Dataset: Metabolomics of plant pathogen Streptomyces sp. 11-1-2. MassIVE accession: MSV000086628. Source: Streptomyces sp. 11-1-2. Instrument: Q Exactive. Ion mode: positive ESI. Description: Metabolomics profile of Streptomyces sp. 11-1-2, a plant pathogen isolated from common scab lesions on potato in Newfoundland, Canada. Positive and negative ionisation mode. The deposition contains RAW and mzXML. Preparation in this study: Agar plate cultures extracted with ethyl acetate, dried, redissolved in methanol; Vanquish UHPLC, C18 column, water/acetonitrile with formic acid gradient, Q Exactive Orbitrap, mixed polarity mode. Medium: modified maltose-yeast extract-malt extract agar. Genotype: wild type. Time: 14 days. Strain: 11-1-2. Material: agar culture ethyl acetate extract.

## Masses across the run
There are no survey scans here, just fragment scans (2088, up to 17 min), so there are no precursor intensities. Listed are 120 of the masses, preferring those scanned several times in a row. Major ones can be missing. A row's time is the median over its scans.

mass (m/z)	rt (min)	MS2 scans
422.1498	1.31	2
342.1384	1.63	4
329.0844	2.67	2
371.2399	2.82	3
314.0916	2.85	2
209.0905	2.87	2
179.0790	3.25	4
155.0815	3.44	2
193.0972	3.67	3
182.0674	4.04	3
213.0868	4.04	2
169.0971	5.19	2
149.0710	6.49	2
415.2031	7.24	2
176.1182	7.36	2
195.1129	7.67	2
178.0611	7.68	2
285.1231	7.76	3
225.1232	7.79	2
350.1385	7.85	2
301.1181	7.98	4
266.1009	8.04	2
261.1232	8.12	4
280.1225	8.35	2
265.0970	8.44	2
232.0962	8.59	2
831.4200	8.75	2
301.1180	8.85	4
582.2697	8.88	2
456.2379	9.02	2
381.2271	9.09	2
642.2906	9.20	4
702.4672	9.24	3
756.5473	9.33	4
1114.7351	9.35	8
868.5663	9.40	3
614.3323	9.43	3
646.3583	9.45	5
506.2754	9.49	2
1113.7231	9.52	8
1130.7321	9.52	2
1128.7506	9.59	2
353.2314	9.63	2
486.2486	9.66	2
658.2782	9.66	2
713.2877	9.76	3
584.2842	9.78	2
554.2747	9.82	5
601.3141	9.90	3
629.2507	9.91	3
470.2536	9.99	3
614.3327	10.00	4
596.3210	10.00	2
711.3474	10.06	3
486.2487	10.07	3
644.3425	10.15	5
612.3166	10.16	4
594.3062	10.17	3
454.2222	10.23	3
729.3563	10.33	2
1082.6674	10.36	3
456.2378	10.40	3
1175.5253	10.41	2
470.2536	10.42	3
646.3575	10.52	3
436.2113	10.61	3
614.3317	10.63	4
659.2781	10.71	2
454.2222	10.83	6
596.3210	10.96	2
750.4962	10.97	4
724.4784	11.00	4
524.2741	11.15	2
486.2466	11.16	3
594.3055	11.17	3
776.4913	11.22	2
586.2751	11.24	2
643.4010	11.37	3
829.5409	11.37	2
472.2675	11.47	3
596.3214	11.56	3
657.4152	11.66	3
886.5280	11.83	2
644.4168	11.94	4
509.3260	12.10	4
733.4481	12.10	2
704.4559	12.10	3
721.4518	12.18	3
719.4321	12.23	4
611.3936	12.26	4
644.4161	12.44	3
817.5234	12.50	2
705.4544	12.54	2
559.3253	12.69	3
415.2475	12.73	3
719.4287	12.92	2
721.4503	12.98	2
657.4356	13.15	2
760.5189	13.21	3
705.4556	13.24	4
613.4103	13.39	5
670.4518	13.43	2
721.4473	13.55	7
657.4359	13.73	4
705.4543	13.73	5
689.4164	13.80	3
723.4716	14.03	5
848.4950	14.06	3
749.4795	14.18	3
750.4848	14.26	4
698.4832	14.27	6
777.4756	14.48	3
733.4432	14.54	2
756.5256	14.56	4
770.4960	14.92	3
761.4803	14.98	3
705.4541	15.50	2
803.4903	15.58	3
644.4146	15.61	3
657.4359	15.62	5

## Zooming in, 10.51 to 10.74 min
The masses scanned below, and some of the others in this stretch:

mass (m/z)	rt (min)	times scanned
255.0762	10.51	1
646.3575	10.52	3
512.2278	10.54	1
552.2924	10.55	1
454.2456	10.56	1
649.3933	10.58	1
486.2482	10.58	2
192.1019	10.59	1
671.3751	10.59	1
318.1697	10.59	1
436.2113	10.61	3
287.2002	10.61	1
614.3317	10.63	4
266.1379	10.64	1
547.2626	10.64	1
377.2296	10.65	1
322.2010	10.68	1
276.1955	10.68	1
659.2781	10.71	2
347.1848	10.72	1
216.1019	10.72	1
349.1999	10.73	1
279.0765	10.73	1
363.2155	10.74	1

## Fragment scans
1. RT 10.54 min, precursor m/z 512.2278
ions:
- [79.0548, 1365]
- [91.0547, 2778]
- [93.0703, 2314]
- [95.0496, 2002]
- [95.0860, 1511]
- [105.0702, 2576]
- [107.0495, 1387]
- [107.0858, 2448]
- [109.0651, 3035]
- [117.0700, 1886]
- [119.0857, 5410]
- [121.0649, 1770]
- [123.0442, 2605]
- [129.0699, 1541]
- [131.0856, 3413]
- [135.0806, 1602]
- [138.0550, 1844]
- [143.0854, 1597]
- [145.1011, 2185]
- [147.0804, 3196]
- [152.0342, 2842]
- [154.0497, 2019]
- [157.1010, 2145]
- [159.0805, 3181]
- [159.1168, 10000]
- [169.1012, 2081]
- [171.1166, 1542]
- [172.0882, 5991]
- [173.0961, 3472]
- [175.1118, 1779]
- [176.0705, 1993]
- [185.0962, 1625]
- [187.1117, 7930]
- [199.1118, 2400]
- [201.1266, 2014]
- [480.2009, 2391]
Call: Tentative composition C28H34NO8+. Estimated probability 0.80.
Fragment ions: 79.0548: C6H7+; 91.0547: C7H7+; 93.0703: C7H9+; 95.0496: C6H7O+; 95.0860: C7H11+; 105.0702: C8H9+; 107.0495: C7H7O+; 107.0858: C8H11+; 109.0651: C7H9O+; 117.0700: C9H9+; 119.0857: C9H11+; 121.0649: C8H9O+; 123.0442: C7H7O2+; 129.0699: C10H9+; 131.0856: C10H11+; 135.0806: C9H11O+; 138.0550: C7H8NO2+; 143.0854: C11H11+; 145.1011: C11H13+; 147.0804: C10H11O+; 152.0342: C7H6NO3+; 154.0497: C7H8NO3+; 157.1010: C12H13+; 159.0805: C11H11O+; 159.1168: C12H15+; 169.1012: C13H13+; 171.1166: C13H15+; 172.0882: C12H12O+•; 173.0961: C12H13O+; 175.1118: C12H15O+; 176.0705: C10H10NO2+; 185.0962: C13H13O+; 187.1117: C13H15O+; 199.1118: C14H15O+

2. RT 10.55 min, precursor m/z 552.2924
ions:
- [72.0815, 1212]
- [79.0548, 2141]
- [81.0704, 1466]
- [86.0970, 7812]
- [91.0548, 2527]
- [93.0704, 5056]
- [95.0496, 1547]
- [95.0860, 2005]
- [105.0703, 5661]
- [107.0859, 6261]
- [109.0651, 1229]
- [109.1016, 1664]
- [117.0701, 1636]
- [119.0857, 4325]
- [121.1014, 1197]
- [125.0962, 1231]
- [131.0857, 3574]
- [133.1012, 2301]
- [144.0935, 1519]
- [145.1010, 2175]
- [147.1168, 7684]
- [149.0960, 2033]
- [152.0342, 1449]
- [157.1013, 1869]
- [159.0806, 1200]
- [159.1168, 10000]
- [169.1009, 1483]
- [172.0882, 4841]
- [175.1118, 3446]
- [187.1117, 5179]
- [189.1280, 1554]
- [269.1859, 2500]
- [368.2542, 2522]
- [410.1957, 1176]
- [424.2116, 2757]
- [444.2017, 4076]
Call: Fragments with one fitting formula: 159.1168 C12H15+, 157.1013 C12H13+, 149.0960 C10H13O+, 147.1168 C11H15+, 145.1010 C11H13+, 133.1012 C10H13+, 131.0857 C10H11+, 125.0962 C8H13O+, 121.1014 C9H13+, 119.0857 C9H11+, 117.0701 C9H9+, 109.1016 C8H13+, 109.0651 C7H9O+, 107.0859 C8H11+, 105.0703 C8H9+, 95.0860 C7H11+, 95.0496 C6H7O+, 93.0704 C7H9+, 91.0548 C7H7+, 86.0970 C5H12N+, 81.0704 C6H9+, 79.0548 C6H7+, 72.0815 C4H10N+.

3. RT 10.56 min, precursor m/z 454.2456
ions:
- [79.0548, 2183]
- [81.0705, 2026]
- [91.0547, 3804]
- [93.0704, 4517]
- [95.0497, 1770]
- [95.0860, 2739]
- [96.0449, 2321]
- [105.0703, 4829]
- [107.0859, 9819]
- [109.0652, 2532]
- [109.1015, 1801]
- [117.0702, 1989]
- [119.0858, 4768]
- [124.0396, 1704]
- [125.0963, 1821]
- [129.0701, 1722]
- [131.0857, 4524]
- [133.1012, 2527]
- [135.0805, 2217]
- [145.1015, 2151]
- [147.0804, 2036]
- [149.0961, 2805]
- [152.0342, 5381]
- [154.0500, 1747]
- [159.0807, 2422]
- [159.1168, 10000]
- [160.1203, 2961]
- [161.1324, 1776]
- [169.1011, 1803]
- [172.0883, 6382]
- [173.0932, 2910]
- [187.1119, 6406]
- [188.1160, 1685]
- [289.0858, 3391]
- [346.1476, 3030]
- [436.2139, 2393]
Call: Formula candidates: C20H40NO8S+ 0.08. Fragments with one fitting formula: 169.1011 C13H13+, 161.1324 C12H17+, 159.1168 C12H15+, 154.0500 C7H8NO3+, 149.0961 C10H13O+, 145.1015 C11H13+, 135.0805 C9H11O+, 133.1012 C10H13+, 131.0857 C10H11+, 129.0701 C10H9+, 125.0963 C8H13O+, 124.0396 C6H6NO2+, 119.0858 C9H11+, 117.0702 C9H9+, 109.1015 C8H13+, 109.0652 C7H9O+, 107.0859 C8H11+, 105.0703 C8H9+, 96.0449 C5H6NO+, 95.0860 C7H11+, 95.0497 C6H7O+, 93.0704 C7H9+, 91.0547 C7H7+, 81.0705 C6H9+, 79.0548 C6H7+.

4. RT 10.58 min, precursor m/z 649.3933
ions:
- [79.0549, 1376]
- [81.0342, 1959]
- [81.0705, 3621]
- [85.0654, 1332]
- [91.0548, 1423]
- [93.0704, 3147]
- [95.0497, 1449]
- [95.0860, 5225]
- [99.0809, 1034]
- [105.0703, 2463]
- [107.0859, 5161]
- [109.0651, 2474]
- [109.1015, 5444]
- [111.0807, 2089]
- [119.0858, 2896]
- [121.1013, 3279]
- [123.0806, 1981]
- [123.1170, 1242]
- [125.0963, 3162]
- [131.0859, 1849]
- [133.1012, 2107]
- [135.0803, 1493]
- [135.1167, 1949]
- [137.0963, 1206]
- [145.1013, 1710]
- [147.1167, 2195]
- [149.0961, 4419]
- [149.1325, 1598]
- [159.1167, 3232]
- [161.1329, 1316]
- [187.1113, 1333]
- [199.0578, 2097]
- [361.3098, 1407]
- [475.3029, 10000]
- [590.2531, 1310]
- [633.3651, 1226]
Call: Formula candidates: C34H58NaO10+ 0.09. Fragments with one fitting formula: 161.1329 C12H17+, 159.1167 C12H15+, 149.1325 C11H17+, 149.0961 C10H13O+, 147.1167 C11H15+, 145.1013 C11H13+, 137.0963 C9H13O+, 135.1167 C10H15+, 135.0803 C9H11O+, 133.1012 C10H13+, 131.0859 C10H11+, 125.0963 C8H13O+, 123.1170 C9H15+, 123.0806 C8H11O+, 121.1013 C9H13+, 119.0858 C9H11+, 111.0807 C7H11O+, 109.1015 C8H13+, 109.0651 C7H9O+, 107.0859 C8H11+, 105.0703 C8H9+, 99.0809 C6H11O+, 95.0860 C7H11+, 95.0497 C6H7O+, 93.0704 C7H9+, 91.0548 C7H7+, 85.0654 C5H9O+, 81.0705 C6H9+, 81.0342 C5H5O+, 79.0549 C6H7+.

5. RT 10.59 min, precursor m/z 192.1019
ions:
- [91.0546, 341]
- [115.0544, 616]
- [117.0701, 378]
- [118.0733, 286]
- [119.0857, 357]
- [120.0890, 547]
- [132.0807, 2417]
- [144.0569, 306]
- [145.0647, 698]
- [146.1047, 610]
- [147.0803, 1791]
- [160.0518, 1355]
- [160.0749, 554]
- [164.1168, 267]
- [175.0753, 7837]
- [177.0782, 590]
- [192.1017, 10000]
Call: The ion is C11H14NO2+. Estimated probability 0.99.
Fragment ions: 91.0546: C7H7+; 115.0544: C9H7+; 117.0701: C9H9+; 119.0857: C9H11+; 132.0807: C9H10N+; 145.0647: C10H9O+; 147.0803: C10H11O+; 160.0518: C10H8O2+•; 175.0753: C11H11O2+; 192.1017: C11H14NO2+ precursor

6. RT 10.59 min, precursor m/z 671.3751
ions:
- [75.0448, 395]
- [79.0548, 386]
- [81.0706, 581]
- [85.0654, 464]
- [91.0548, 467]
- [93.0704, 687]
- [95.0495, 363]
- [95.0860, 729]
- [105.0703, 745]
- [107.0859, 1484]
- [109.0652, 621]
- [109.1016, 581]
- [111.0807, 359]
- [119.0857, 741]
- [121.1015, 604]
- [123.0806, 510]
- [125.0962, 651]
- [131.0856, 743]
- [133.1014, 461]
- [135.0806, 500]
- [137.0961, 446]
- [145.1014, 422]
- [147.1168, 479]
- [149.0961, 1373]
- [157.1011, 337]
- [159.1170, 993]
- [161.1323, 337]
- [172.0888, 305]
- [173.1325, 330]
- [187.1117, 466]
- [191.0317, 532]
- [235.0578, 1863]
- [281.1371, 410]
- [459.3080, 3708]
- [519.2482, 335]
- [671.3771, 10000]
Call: Formula candidates: C36H56NaO10+ 0.18. Fragments with one fitting formula: 173.1325 C13H17+, 161.1323 C12H17+, 159.1170 C12H15+, 157.1011 C12H13+, 149.0961 C10H13O+, 147.1168 C11H15+, 145.1014 C11H13+, 137.0961 C9H13O+, 135.0806 C9H11O+, 133.1014 C10H13+, 131.0856 C10H11+, 125.0962 C8H13O+, 123.0806 C8H11O+, 121.1015 C9H13+, 119.0857 C9H11+, 111.0807 C7H11O+, 109.1016 C8H13+, 109.0652 C7H9O+, 107.0859 C8H11+, 105.0703 C8H9+, 95.0860 C7H11+, 95.0495 C6H7O+, 93.0704 C7H9+, 91.0548 C7H7+, 85.0654 C5H9O+, 81.0706 C6H9+, 79.0548 C6H7+.

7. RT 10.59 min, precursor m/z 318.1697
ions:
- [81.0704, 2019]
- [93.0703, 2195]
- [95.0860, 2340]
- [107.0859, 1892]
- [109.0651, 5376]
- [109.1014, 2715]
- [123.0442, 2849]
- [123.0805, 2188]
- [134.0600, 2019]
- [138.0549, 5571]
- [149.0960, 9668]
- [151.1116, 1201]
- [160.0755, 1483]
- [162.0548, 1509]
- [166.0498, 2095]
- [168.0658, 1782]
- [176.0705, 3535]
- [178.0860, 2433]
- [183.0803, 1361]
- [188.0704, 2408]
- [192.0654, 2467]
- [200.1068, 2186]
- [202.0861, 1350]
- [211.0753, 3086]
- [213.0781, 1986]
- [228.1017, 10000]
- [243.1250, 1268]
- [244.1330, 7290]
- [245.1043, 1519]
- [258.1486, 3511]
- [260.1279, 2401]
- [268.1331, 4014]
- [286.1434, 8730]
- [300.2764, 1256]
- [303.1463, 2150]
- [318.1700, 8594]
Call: The ion is C18H24NO4+. Estimated probability 0.99.
Fragment ions: 81.0704: C6H9+; 93.0703: C7H9+; 95.0860: C7H11+; 107.0859: C8H11+; 109.0651: C7H9O+; 109.1014: C8H13+; 123.0442: C7H7O2+; 123.0805: C8H11O+; 134.0600: C8H8NO+; 138.0549: C7H8NO2+; 149.0960: C10H13O+; 151.1116: C10H15O+; 160.0755: C10H10NO+; 162.0548: C9H8NO2+; 166.0498: C8H8NO3+; 168.0658: C8H10NO3+; 176.0705: C10H10NO2+; 178.0860: C10H12NO2+; 183.0803: C13H11O+; 188.0704: C11H10NO2+; 192.0654: C10H10NO3+; 200.1068: C13H14NO+; 202.0861: C12H12NO2+; 213.0781: C13H11NO2+•; 228.1017: C14H14NO2+; 243.1250: C15H17NO2+•; 244.1330: C15H18NO2+; 245.1043: C14H15NO3+•; 258.1486: C16H20NO2+; 260.1279: C15H18NO3+; 268.1331: C17H18NO2+; 286.1434: C17H20NO3+; 303.1463: C17H21NO4+•; 318.1700: C18H24NO4+ precursor

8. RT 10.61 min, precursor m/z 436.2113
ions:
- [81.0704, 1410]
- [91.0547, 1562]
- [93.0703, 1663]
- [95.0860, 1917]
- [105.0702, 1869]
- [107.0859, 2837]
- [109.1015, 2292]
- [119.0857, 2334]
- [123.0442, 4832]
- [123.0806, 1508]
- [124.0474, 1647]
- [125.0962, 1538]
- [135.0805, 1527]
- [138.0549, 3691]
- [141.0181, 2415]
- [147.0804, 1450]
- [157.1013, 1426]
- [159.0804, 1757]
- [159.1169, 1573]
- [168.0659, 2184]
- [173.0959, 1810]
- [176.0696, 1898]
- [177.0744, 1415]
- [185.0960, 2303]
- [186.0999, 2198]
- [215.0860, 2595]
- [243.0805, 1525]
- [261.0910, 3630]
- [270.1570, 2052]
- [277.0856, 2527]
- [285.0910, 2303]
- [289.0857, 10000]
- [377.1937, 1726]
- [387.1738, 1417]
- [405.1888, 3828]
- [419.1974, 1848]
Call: The ion is C26H30NO5+. This ion alone may not settle the call. Estimated probability 0.92.
Fragment ions: 81.0704: C6H9+; 91.0547: C7H7+; 93.0703: C7H9+; 95.0860: C7H11+; 105.0702: C8H9+; 107.0859: C8H11+; 109.1015: C8H13+; 119.0857: C9H11+; 123.0442: C7H7O2+; 123.0806: C8H11O+; 125.0962: C8H13O+; 135.0805: C9H11O+; 138.0549: C7H8NO2+; 141.0181: C6H5O4+; 147.0804: C10H11O+; 157.1013: C12H13+; 159.0804: C11H11O+; 159.1169: C12H15+; 168.0659: C8H10NO3+; 173.0959: C12H13O+; 185.0960: C13H13O+; 215.0860: C17H11+; 243.0805: C18H11O+; 261.0910: C18H13O2+; 277.0856: C18H13O3+; 289.0857: C19H13O3+

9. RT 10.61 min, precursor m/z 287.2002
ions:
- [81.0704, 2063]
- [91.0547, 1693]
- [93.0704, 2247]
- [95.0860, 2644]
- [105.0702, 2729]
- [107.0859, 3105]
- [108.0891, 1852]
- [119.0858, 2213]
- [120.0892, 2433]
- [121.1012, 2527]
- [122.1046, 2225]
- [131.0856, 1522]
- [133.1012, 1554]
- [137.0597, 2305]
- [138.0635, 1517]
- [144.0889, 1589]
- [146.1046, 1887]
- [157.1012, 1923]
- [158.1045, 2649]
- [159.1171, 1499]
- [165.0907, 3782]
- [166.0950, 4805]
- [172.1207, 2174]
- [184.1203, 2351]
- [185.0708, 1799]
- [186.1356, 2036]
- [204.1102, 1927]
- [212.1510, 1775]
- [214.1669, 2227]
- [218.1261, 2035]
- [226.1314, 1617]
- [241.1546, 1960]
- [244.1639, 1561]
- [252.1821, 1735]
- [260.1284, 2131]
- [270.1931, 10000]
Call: Tentative composition C19H27O2+. The call may need more than this one scan. Much of the strong signal is not assigned to this ion.

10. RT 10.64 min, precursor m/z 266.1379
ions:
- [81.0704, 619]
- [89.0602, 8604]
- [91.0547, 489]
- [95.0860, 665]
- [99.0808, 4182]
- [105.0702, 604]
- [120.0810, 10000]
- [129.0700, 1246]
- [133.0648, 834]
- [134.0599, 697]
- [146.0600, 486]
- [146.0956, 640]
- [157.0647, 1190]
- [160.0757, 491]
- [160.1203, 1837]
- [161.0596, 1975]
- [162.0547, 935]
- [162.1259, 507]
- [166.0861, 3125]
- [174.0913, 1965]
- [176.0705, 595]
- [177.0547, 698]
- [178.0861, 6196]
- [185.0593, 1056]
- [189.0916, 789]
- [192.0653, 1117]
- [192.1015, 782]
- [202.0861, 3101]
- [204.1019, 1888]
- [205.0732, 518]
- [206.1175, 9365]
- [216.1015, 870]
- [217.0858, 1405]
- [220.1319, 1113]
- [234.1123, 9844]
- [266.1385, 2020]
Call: Tentative composition C14H20NO4+. Estimated probability 0.78.
Fragment ions: 81.0704: C6H9+; 91.0547: C7H7+; 95.0860: C7H11+; 99.0808: C6H11O+; 105.0702: C8H9+; 120.0810: C8H10N+; 129.0700: C10H9+; 133.0648: C9H9O+; 134.0599: C8H8NO+; 146.0600: C9H8NO+; 157.0647: C11H9O+; 160.0757: C10H10NO+; 161.0596: C10H9O2+; 162.0547: C9H8NO2+; 166.0861: C9H12NO2+; 174.0913: C11H12NO+; 176.0705: C10H10NO2+; 177.0547: C10H9O3+; 178.0861: C10H12NO2+; 185.0593: C12H9O2+; 189.0916: C12H13O2+; 192.0653: C10H10NO3+; 192.1015: C11H14NO2+; 202.0861: C12H12NO2+; 204.1019: C12H14NO2+; 206.1175: C12H16NO2+; 216.1015: C13H14NO2+; 217.0858: C13H13O3+; 234.1123: C13H16NO3+; 266.1385: C14H20NO4+ precursor

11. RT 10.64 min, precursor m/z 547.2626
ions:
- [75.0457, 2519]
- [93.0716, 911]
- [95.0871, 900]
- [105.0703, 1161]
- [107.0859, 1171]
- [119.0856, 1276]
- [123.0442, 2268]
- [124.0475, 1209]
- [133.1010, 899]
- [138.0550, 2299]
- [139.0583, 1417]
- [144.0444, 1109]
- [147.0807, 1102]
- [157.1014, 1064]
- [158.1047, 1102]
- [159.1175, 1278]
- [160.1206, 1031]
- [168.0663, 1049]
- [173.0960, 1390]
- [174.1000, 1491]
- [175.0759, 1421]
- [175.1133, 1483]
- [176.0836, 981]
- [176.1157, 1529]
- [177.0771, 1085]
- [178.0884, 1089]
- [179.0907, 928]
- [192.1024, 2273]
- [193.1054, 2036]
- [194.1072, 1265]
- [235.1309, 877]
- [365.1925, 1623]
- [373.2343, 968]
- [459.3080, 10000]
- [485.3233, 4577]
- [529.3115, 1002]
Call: Fragments with one fitting formula: 168.0663 C8H10NO3+, 159.1175 C12H15+, 157.1014 C12H13+, 138.0550 C7H8NO2+, 133.1010 C10H13+, 123.0442 C7H7O2+, 119.0856 C9H11+, 107.0859 C8H11+, 105.0703 C8H9+.

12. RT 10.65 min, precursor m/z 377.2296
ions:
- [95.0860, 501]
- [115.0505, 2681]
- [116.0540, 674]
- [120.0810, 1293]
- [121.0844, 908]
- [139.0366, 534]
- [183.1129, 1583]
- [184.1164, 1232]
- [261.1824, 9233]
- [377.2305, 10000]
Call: Formula candidates: C18H29N6O3+ 0.72. The first would be C18H28N6O3 as [M+H]+. If C18H29N6O3+: fragment formulas: 261.1824 C13H21N6+, 183.1129 C9H15N2O2+, 120.0810 C8H10N+, 115.0505 C4H7N2O2+, 95.0860 C7H11+.

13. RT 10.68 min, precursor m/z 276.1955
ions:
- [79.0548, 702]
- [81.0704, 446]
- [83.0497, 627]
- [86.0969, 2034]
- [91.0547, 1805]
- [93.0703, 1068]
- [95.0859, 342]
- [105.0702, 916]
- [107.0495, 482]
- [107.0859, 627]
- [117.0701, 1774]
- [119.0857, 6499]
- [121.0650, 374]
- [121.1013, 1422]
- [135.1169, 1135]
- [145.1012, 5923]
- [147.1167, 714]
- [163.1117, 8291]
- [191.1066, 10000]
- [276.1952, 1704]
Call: C17H26NO2+; most likely C17H25NO2 as [M+H]+. No structure assigned. Estimated probability 0.88.
Fragment ions: 79.0548: C6H7+; 81.0704: C6H9+; 83.0497: C5H7O+; 86.0969: C5H12N+; 91.0547: C7H7+; 93.0703: C7H9+; 105.0702: C8H9+; 107.0495: C7H7O+; 107.0859: C8H11+; 117.0701: C9H9+; 119.0857: C9H11+; 121.1013: C9H13+; 135.1169: C10H15+; 145.1012: C11H13+; 147.1167: C11H15+; 163.1117: C11H15O+; 191.1066: C12H15O2+; 276.1952: C17H26NO2+ precursor

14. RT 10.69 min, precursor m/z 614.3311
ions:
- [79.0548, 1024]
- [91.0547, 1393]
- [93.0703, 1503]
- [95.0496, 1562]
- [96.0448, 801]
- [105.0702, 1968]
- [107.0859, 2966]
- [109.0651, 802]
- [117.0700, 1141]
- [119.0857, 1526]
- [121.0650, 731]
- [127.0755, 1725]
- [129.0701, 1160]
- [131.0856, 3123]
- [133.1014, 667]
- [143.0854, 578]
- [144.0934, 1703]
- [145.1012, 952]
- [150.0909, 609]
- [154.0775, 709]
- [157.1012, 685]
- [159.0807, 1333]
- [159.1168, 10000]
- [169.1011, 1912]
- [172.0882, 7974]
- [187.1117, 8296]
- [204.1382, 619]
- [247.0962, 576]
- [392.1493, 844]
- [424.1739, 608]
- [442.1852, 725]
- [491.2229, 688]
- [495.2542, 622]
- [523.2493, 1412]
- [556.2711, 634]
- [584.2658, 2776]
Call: Tentative composition C34H48NO9+. Estimated probability 0.61.
Fragment ions: 79.0548: C6H7+; 91.0547: C7H7+; 93.0703: C7H9+; 95.0496: C6H7O+; 105.0702: C8H9+; 107.0859: C8H11+; 109.0651: C7H9O+; 117.0700: C9H9+; 119.0857: C9H11+; 121.0650: C8H9O+; 127.0755: C7H11O2+; 129.0701: C10H9+; 131.0856: C10H11+; 133.1014: C10H13+; 143.0854: C11H11+; 144.0934: C11H12+•; 145.1012: C11H13+; 150.0909: C9H12NO+; 157.1012: C12H13+; 159.0807: C11H11O+; 159.1168: C12H15+; 169.1011: C13H13+; 172.0882: C12H12O+•; 187.1117: C13H15O+; 204.1382: C13H18NO+; 247.0962: C14H15O4+; 495.2542: C33H35O4+

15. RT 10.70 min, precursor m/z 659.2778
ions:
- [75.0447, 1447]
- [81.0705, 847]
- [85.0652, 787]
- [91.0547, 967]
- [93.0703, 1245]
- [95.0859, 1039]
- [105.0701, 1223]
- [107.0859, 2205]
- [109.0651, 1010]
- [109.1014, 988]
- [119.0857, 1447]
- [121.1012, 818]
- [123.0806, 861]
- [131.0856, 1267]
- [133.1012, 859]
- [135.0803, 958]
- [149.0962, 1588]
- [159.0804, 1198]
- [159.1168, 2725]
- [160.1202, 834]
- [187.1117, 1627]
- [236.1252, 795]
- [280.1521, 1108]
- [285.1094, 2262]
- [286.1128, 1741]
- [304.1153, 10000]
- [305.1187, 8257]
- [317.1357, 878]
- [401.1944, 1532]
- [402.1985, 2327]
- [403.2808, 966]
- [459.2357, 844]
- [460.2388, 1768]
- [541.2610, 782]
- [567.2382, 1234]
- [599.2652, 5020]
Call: Fragments with one fitting formula: 159.1168 C12H15+, 149.0962 C10H13O+, 135.0803 C9H11O+, 133.1012 C10H13+, 131.0856 C10H11+, 123.0806 C8H11O+, 121.1012 C9H13+, 119.0857 C9H11+, 109.1014 C8H13+, 109.0651 C7H9O+, 107.0859 C8H11+, 105.0701 C8H9+, 95.0859 C7H11+, 93.0703 C7H9+, 91.0547 C7H7+, 85.0652 C5H9O+, 81.0705 C6H9+, 75.0447 C3H7O2+.

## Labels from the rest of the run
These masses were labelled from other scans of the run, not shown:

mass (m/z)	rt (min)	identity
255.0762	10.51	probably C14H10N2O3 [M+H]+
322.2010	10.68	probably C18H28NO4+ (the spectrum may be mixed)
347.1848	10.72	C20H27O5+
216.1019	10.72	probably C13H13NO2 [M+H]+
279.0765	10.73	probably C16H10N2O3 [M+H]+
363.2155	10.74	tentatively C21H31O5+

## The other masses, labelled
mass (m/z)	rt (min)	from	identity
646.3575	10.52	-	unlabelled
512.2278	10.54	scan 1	tentatively C28H34NO8+
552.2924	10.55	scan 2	unlabelled
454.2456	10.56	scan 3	unlabelled
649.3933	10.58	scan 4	unlabelled
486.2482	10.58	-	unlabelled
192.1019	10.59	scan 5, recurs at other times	C11H14NO2+ (perhaps background, or a peak's tail)
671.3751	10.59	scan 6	unlabelled
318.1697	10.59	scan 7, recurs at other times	C18H24NO4+ (perhaps background, or a peak's tail)
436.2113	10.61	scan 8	probably C26H30NO5+
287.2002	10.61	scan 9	tentatively C19H27O2+ (the spectrum may be mixed)
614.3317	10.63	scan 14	tentatively C34H48NO9+
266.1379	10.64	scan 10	tentatively C14H20NO4+
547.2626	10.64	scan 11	unlabelled
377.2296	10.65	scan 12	unlabelled
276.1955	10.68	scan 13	probably C17H25NO2 [M+H]+
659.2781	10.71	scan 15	unlabelled
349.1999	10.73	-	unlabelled